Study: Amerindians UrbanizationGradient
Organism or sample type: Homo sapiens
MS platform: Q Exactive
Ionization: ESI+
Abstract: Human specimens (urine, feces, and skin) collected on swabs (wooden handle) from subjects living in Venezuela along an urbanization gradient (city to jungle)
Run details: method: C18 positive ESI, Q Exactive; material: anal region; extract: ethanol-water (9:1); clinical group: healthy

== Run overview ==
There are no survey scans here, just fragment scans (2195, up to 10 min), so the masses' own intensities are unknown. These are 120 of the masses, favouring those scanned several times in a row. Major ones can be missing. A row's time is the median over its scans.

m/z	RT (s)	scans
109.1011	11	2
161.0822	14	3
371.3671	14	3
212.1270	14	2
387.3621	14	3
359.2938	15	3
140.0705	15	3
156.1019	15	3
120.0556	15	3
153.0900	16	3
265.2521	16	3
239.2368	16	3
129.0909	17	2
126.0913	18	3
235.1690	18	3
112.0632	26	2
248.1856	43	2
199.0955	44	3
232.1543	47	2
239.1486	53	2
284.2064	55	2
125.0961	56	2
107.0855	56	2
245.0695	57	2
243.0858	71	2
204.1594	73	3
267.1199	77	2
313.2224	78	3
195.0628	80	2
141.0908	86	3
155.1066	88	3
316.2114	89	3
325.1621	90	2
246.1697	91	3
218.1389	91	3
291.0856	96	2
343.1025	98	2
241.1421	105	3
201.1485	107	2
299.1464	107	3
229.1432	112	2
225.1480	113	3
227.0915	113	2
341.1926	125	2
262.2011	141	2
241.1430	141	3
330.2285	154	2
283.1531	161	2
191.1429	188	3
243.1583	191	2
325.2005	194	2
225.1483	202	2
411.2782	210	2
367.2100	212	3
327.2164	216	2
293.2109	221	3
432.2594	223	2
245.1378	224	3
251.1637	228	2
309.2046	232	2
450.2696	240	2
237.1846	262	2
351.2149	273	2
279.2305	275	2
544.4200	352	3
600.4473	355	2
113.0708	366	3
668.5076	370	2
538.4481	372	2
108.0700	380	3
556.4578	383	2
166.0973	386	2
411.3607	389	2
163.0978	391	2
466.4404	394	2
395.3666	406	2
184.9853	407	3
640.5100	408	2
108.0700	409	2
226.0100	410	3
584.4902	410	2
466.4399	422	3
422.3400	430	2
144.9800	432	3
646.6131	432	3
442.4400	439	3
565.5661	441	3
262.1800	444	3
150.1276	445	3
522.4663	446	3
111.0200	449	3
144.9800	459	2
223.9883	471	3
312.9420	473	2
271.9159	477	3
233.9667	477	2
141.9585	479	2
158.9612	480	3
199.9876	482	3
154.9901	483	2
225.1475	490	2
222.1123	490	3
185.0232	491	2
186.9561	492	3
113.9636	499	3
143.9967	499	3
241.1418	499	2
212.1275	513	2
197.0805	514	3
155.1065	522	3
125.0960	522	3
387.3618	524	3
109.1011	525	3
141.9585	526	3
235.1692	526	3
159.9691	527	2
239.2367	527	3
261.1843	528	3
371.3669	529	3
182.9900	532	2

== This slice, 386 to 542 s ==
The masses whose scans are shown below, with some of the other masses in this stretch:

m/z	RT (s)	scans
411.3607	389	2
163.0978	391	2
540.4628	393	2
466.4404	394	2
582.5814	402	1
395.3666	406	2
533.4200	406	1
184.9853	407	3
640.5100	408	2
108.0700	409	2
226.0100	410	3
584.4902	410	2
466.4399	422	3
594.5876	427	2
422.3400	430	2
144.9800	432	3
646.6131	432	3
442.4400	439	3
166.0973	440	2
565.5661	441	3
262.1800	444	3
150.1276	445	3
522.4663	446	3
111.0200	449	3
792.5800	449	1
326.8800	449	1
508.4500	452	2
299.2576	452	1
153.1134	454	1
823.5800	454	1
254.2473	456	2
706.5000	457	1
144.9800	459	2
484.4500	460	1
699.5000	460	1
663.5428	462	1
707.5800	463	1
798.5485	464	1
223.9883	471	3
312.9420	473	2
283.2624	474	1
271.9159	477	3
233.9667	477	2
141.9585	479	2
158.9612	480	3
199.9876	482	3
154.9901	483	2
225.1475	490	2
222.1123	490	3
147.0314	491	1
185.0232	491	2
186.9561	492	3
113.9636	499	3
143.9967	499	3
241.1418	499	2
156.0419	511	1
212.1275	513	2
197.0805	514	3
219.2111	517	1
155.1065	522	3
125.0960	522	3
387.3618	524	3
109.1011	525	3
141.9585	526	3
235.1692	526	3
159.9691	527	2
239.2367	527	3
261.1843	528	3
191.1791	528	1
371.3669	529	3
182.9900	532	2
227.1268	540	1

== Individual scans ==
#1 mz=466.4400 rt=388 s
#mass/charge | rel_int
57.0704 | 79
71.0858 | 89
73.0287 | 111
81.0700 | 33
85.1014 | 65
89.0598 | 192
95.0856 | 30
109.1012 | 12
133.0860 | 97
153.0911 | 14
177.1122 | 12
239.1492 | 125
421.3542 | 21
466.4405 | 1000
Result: By mass alone: 109.1012 C8H13+, 95.0856 C7H11+, 89.0598 C4H9O2+, 85.1014 C6H13+, 81.0700 C6H9+, 73.0287 C3H5O2+, 71.0858 C5H11+, 57.0704 C4H9+. Commonly read as 89.0598 (polyethylene glycol unit), though other structures fit. No confident formula. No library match.

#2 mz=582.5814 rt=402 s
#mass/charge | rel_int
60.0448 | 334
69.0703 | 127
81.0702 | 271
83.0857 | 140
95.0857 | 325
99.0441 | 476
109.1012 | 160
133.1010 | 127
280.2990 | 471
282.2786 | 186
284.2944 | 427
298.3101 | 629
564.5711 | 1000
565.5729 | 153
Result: Likely the lipid Cer 37:0;O2 (C37H75NO3, [M+H]+). (p = 0.76).
Peak assignments:
- 60.0448 C2H6NO+
- 69.0703 C5H9+
- 81.0702 C6H9+
- 83.0857 C6H11+
- 95.0857 C7H11+
- 99.0441 C5H7O2+
- 109.1012 C8H13+
- 280.2990 C19H38N+
- 282.2786 C18H36NO+
- 284.2944 C18H38NO+
- 298.3101 C19H40NO+
- 564.5711 C37H74NO2+ loss of H2O

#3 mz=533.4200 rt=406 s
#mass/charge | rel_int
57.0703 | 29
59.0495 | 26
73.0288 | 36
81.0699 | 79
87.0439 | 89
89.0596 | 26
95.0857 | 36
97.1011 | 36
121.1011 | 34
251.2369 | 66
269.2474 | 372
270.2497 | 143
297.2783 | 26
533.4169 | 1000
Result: By mass alone: 97.1011 C7H13+, 95.0857 C7H11+, 89.0596 C4H9O2+, 87.0439 C4H7O2+, 81.0699 C6H9+, 73.0288 C3H5O2+, 59.0495 C3H7O+, 57.0703 C4H9+. No confident formula. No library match.

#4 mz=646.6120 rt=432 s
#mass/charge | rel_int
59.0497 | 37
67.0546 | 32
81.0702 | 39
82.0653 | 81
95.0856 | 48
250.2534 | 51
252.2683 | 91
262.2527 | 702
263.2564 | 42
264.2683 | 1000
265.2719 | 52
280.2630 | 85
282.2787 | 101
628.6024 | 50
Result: Fragments are those of a ceramide. Mass fits Cer 42:3;O2, C42H79NO3, as [M+H]+.
Peak assignments:
- 82.0653 C5H8N+
- 95.0856 C7H11+
- 250.2534 C17H32N+
- 252.2683 C17H34N+
- 262.2527 C18H32N+
- 264.2683 C18H34N+
- 280.2630 C18H34NO+
- 282.2787 C18H36NO+
- 628.6024 C42H78NO2+ loss of H2O

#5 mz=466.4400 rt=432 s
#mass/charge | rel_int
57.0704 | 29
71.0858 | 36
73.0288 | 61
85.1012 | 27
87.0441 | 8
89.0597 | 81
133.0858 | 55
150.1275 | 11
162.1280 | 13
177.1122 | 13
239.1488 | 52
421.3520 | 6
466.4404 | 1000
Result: By mass alone: 162.1280 C11H16N+, 150.1275 C10H16N+, 89.0597 C4H9O2+, 87.0441 C4H7O2+, 85.1012 C6H13+, 73.0288 C3H5O2+, 71.0858 C5H11+, 57.0704 C4H9+. Commonly read as 89.0597 (polyethylene glycol unit), though other structures fit. No confident formula. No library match.

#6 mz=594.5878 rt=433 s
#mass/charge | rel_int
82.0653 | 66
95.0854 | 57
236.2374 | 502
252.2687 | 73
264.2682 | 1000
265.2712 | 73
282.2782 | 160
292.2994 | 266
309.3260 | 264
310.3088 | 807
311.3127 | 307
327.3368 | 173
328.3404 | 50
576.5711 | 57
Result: By mass alone: 95.0854 C7H11+, 82.0653 C5H8N+. No confident formula. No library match.

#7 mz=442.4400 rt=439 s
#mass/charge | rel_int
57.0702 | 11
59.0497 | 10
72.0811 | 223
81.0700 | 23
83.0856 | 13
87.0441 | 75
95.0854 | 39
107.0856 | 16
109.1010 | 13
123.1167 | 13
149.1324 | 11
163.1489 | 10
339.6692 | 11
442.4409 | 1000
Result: Likely formula C31H55N ([M+H]+, ion C31H56N+). (p = 0.74). Likely class: Steroids and steroid derivatives.
Peak assignments:
- 57.0702 C4H9+
- 72.0811 C4H10N+
- 81.0700 C6H9+
- 83.0856 C6H11+
- 95.0854 C7H11+
- 107.0856 C8H11+
- 109.1010 C8H13+
- 123.1167 C9H15+
- 149.1324 C11H17+
- 163.1489 C12H19+
- 442.4409 C31H56N+ (precursor)
Structure candidates for C31H55N [M+H]+, most likely first:
- CC(C)CCCC(C)C1CCC2C3CCC4CC(N5CCCC5)CCC4(C)C3CCC12C (in silico) (11%)
- other (89%)

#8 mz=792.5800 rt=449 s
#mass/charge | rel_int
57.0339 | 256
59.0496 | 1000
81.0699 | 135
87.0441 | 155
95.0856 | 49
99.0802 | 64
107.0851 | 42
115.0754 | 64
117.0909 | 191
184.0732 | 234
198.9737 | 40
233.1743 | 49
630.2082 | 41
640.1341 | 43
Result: By mass alone: 87.0441 C4H7O2+, 81.0699 C6H9+, 59.0496 C3H7O+, 57.0339 C3H5O+. No confident formula. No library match.

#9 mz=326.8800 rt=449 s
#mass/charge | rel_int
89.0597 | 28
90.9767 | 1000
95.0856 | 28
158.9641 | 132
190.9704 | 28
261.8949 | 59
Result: Likely inorganic or metal-containing ion. (p = 0.80)

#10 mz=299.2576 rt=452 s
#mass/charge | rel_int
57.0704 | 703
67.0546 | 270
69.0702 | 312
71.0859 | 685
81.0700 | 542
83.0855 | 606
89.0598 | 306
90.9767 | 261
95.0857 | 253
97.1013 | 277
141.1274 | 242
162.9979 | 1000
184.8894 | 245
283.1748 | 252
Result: Composition C18H35O3+; not identified further. (p = 1.00).
Peak assignments:
- 57.0704 C4H9+
- 67.0546 C5H7+
- 69.0702 C5H9+
- 71.0859 C5H11+
- 81.0700 C6H9+
- 83.0855 C6H11+
- 95.0857 C7H11+
- 97.1013 C7H13+
- 141.1274 C9H17O+ loss of C9H18O2

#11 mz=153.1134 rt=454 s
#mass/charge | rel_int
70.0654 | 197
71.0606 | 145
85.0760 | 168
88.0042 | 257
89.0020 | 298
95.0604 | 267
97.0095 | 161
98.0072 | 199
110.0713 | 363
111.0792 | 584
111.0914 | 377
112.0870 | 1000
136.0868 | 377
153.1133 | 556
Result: Composition C7H13N4+; not identified further. (p = 1.00).
Peak assignments:
- 70.0654 C4H8N+ loss of C3H5N3
- 71.0606 C3H7N2+ loss of C4H6N2
- 85.0760 C4H9N2+ loss of C3H4N2
- 95.0604 C5H7N2+ loss of C2H6N2
- 110.0713 C5H8N3+ loss of C2H5N
- 111.0914 C6H11N2+ loss of CH2N2
- 112.0870 C5H10N3+ loss of C2H3N
- 136.0868 C7H10N3+ loss of NH3
- 153.1133 C7H13N4+ (precursor)

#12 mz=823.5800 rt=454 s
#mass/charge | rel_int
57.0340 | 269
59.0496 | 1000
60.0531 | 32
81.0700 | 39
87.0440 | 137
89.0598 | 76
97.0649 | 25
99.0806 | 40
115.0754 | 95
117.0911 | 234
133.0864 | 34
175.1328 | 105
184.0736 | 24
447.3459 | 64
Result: By mass alone: 89.0598 C4H9O2+, 87.0440 C4H7O2+, 59.0496 C3H7O+, 57.0340 C3H5O+. No confident formula. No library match.

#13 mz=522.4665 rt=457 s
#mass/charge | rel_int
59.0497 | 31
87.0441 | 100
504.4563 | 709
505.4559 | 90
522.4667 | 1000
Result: Neutral losses: H2O to 504.4563. Ranked ion formulas (unconfirmed): C36H60NO+ 0.90. The first would be C36H59NO as [M+H]+. Under C36H60NO+: peaks explained: 504.4563 C36H58N+, 59.0497 C3H7O+. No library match.

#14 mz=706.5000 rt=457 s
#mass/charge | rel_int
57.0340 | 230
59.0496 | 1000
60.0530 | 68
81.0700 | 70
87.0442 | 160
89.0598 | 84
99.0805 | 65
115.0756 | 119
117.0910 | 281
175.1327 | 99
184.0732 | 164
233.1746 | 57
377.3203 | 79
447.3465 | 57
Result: By mass alone: 115.0756 C6H11O2+, 89.0598 C4H9O2+, 87.0442 C4H7O2+, 81.0700 C6H9+, 59.0496 C3H7O+, 57.0340 C3H5O+. No confident formula. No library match.

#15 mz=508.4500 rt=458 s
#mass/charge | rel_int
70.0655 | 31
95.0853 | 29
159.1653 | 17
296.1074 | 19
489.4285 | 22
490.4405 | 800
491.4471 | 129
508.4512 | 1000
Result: Tentatively CC(C)CCCC(C)C1CCC2C3CCC4CC(NCC(O)c5ccccc5)CCC4(C)C3CCC12C (C35H57NO, [M+H]+). (p = 0.56).
Peak assignments:
- 490.4405 C35H56N+ loss of H2O
- 491.4471 C35H57N+•
- 508.4512 C35H58NO+ (precursor)
Structure candidates for C35H57NO [M+H]+, most likely first:
- CC(C)CCCC(C)C1CCC2C3CCC4CC(NCC(O)c5ccccc5)CCC4(C)C3CCC12C (56%)
- other (44%)

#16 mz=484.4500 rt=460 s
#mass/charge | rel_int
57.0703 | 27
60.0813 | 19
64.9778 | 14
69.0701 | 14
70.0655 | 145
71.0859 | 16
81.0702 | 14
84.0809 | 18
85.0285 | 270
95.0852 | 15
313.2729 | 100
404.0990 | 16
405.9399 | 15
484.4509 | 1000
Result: By mass alone: 95.0852 C7H11+, 85.0285 C4H5O2+, 84.0809 C5H10N+, 81.0702 C6H9+, 71.0859 C5H11+, 70.0655 C4H8N+, 69.0701 C5H9+, 60.0813 C3H10N+, 57.0703 C4H9+. Commonly read as 85.0285 (the acylcarnitine marker), 70.0655 (proline immonium), though other structures fit. No confident formula. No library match.

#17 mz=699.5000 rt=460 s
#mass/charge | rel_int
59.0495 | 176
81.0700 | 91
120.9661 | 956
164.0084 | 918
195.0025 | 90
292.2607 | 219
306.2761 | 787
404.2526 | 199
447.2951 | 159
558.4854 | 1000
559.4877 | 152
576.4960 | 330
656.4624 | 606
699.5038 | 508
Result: By mass alone: 81.0700 C6H9+, 59.0495 C3H7O+. No confident formula. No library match.

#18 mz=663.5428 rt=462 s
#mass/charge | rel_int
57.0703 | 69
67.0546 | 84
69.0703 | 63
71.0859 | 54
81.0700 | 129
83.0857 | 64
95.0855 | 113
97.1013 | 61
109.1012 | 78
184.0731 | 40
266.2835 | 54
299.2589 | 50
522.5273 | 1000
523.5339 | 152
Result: [M+H]+ of PE-Cer 34:0;O2, C36H75N2O6P. (p = 0.94).
Peak assignments:
- 57.0703 C4H9+
- 67.0546 C5H7+
- 69.0703 C5H9+
- 71.0859 C5H11+
- 81.0700 C6H9+
- 83.0857 C6H11+
- 95.0855 C7H11+
- 97.1013 C7H13+
- 109.1012 C8H13+
- 266.2835 C18H36N+
- 299.2589 C18H35O3+
- 522.5273 C34H68NO2+ loss of C2H8NO4P

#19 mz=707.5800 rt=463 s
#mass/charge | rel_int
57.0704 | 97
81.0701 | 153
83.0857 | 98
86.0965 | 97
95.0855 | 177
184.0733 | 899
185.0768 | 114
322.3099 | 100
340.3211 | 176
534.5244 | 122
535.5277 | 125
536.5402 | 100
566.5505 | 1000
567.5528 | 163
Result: By mass alone: 95.0855 C7H11+, 86.0965 C5H12N+, 83.0857 C6H11+, 81.0701 C6H9+, 57.0704 C4H9+. No confident formula. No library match.

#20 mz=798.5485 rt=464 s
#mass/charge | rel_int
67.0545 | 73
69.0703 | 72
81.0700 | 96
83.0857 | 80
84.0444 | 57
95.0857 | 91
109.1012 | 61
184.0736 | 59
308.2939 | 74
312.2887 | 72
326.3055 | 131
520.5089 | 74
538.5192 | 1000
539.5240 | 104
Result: Likely formula C40H80NO12P ([M+H]+, ion C40H81NO12P+). (p = 0.94). Likely class: Sphingolipids.
Peak assignments:
- 67.0545 C5H7+
- 69.0703 C5H9+
- 81.0700 C6H9+
- 83.0857 C6H11+
- 84.0444 C4H6NO+
- 95.0857 C7H11+
- 109.1012 C8H13+
- 184.0736 C5H15NO4P+
- 308.2939 C20H38NO+
- 312.2887 C19H38NO2+
- 326.3055 C20H40NO2+
- 520.5089 C34H66NO2+
- 538.5192 C34H68NO3+

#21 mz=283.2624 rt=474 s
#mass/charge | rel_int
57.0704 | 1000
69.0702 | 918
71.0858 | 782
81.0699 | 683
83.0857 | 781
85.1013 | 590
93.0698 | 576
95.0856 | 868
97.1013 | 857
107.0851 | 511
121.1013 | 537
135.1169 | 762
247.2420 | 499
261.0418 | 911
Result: Composition C18H35O2+; not identified further. (p = 1.00).
Peak assignments:
- 57.0704 C4H9+
- 69.0702 C5H9+
- 71.0858 C5H11+
- 81.0699 C6H9+
- 83.0857 C6H11+
- 85.1013 C6H13+ loss of C12H22O2
- 93.0698 C7H9+
- 95.0856 C7H11+ loss of C11H24O2
- 97.1013 C7H13+ loss of C11H22O2
- 107.0851 C8H11+
- 135.1169 C10H15+
- 247.2420 C18H31+ loss of 2 H2O

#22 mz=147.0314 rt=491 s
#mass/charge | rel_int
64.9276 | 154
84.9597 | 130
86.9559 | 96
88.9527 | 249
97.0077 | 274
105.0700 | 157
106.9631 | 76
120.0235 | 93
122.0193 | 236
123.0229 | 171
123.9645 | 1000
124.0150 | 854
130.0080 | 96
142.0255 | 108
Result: No confident formula. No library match.

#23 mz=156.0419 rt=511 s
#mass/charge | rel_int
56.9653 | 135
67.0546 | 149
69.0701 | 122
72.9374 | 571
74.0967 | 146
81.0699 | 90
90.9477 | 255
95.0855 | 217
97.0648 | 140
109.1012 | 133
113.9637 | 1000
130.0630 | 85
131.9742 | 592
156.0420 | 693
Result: Ion formula probably C5H11KNO2+. Another ion of the same compound would help confirm this. Some main peaks are unassigned, so the spectrum may be mixed.

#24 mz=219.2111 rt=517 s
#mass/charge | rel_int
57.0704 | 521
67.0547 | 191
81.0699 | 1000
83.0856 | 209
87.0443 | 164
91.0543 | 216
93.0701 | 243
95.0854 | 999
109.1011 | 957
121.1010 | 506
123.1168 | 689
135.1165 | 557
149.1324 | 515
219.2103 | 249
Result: Composition C16H27+; not identified further. (p = 0.99).
Peak assignments:
- 57.0704 C4H9+ loss of C12H18
- 67.0547 C5H7+ loss of C11H20
- 81.0699 C6H9+ loss of C10H18
- 83.0856 C6H11+ loss of C10H16
- 91.0543 C7H7+ loss of C9H20
- 93.0701 C7H9+ loss of C9H18
- 95.0854 C7H11+ loss of C9H16
- 109.1011 C8H13+ loss of C8H14
- 123.1168 C9H15+ loss of C7H12
- 135.1165 C10H15+ loss of C6H12
- 149.1324 C11H17+ loss of C5H10
- 219.2103 C16H27+ (precursor)

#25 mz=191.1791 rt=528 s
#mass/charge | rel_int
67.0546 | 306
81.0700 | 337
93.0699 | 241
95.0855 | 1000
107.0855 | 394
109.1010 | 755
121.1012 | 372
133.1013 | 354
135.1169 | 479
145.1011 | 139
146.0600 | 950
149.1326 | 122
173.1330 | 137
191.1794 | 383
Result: Composition C14H23+; not identified further. (p = 1.00).
Peak assignments:
- 67.0546 C5H7+ loss of C9H16
- 81.0700 C6H9+ loss of C8H14
- 93.0699 C7H9+ loss of C7H14
- 95.0855 C7H11+ loss of C7H12
- 107.0855 C8H11+ loss of C6H12
- 109.1010 C8H13+ loss of C6H10
- 135.1169 C10H15+ loss of C4H8
- 149.1326 C11H17+ loss of C3H6
- 191.1794 C14H23+ (precursor)

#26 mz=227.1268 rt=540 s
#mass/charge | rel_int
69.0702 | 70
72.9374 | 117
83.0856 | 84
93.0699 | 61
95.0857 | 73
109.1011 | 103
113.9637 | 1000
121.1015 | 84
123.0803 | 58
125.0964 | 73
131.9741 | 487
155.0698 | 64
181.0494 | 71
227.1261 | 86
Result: Ion formula probably C12H19O4+. A better scan would help confirm this. Some main peaks are unassigned, so the spectrum may be mixed.

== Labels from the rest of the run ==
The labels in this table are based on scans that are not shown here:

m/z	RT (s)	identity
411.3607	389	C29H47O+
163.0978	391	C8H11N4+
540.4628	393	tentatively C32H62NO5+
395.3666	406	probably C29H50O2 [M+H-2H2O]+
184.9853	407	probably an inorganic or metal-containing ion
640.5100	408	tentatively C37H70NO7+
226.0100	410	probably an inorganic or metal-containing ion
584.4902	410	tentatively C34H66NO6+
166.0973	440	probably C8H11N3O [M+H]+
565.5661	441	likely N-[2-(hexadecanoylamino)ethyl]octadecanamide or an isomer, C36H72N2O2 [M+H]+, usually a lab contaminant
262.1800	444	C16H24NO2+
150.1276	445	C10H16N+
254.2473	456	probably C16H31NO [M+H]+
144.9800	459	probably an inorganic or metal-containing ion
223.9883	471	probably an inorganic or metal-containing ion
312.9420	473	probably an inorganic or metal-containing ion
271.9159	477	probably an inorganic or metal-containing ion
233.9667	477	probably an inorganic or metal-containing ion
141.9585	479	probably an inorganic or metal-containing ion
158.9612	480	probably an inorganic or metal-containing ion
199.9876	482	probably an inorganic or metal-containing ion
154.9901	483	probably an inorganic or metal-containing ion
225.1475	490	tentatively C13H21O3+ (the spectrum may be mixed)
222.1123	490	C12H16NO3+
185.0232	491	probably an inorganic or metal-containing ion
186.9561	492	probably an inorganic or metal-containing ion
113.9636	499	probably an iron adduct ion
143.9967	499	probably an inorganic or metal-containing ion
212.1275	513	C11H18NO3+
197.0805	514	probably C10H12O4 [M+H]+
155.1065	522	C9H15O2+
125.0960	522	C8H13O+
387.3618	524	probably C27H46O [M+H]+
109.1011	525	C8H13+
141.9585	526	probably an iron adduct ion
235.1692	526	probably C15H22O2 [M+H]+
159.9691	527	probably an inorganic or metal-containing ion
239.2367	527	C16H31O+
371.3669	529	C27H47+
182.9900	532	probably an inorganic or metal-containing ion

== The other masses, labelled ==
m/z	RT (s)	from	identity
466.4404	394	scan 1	no label
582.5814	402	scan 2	likely Cer 37:0;O2, C37H75NO3 [M+H]+
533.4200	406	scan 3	no label
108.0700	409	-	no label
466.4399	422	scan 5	no label
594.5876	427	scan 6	no label
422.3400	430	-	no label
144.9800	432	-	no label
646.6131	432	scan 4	Cer 42:3;O2, C42H79NO3 [M+H]+
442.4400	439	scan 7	probably C31H55N [M+H]+
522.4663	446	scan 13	no label
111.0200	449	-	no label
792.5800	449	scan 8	no label
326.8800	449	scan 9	probably an inorganic or metal-containing ion
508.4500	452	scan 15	tentatively CC(C)CCCC(C)C1CCC2C3CCC4CC(NCC(O)c5ccccc5)CCC4(C)C3CCC12C, C35H57NO [M+H]+
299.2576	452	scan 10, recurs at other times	C18H35O3+ (perhaps background, or a peak's tail)
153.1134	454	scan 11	C7H13N4+
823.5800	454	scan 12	no label
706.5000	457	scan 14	no label
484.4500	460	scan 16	no label
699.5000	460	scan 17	no label
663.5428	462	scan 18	PE-Cer 34:0;O2, C36H75N2O6P [M+H]+
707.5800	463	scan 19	no label
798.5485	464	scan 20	probably C40H80NO12P [M+H]+
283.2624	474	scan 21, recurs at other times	C18H35O2+ (perhaps background, or a peak's tail)
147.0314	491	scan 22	no label
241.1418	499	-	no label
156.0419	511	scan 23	tentatively C5H11KNO2+ (the spectrum may be mixed)
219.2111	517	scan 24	C16H27+
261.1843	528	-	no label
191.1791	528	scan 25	C14H23+
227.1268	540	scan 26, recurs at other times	tentatively C12H19O4+ (the spectrum may be mixed) (perhaps background, or a peak's tail)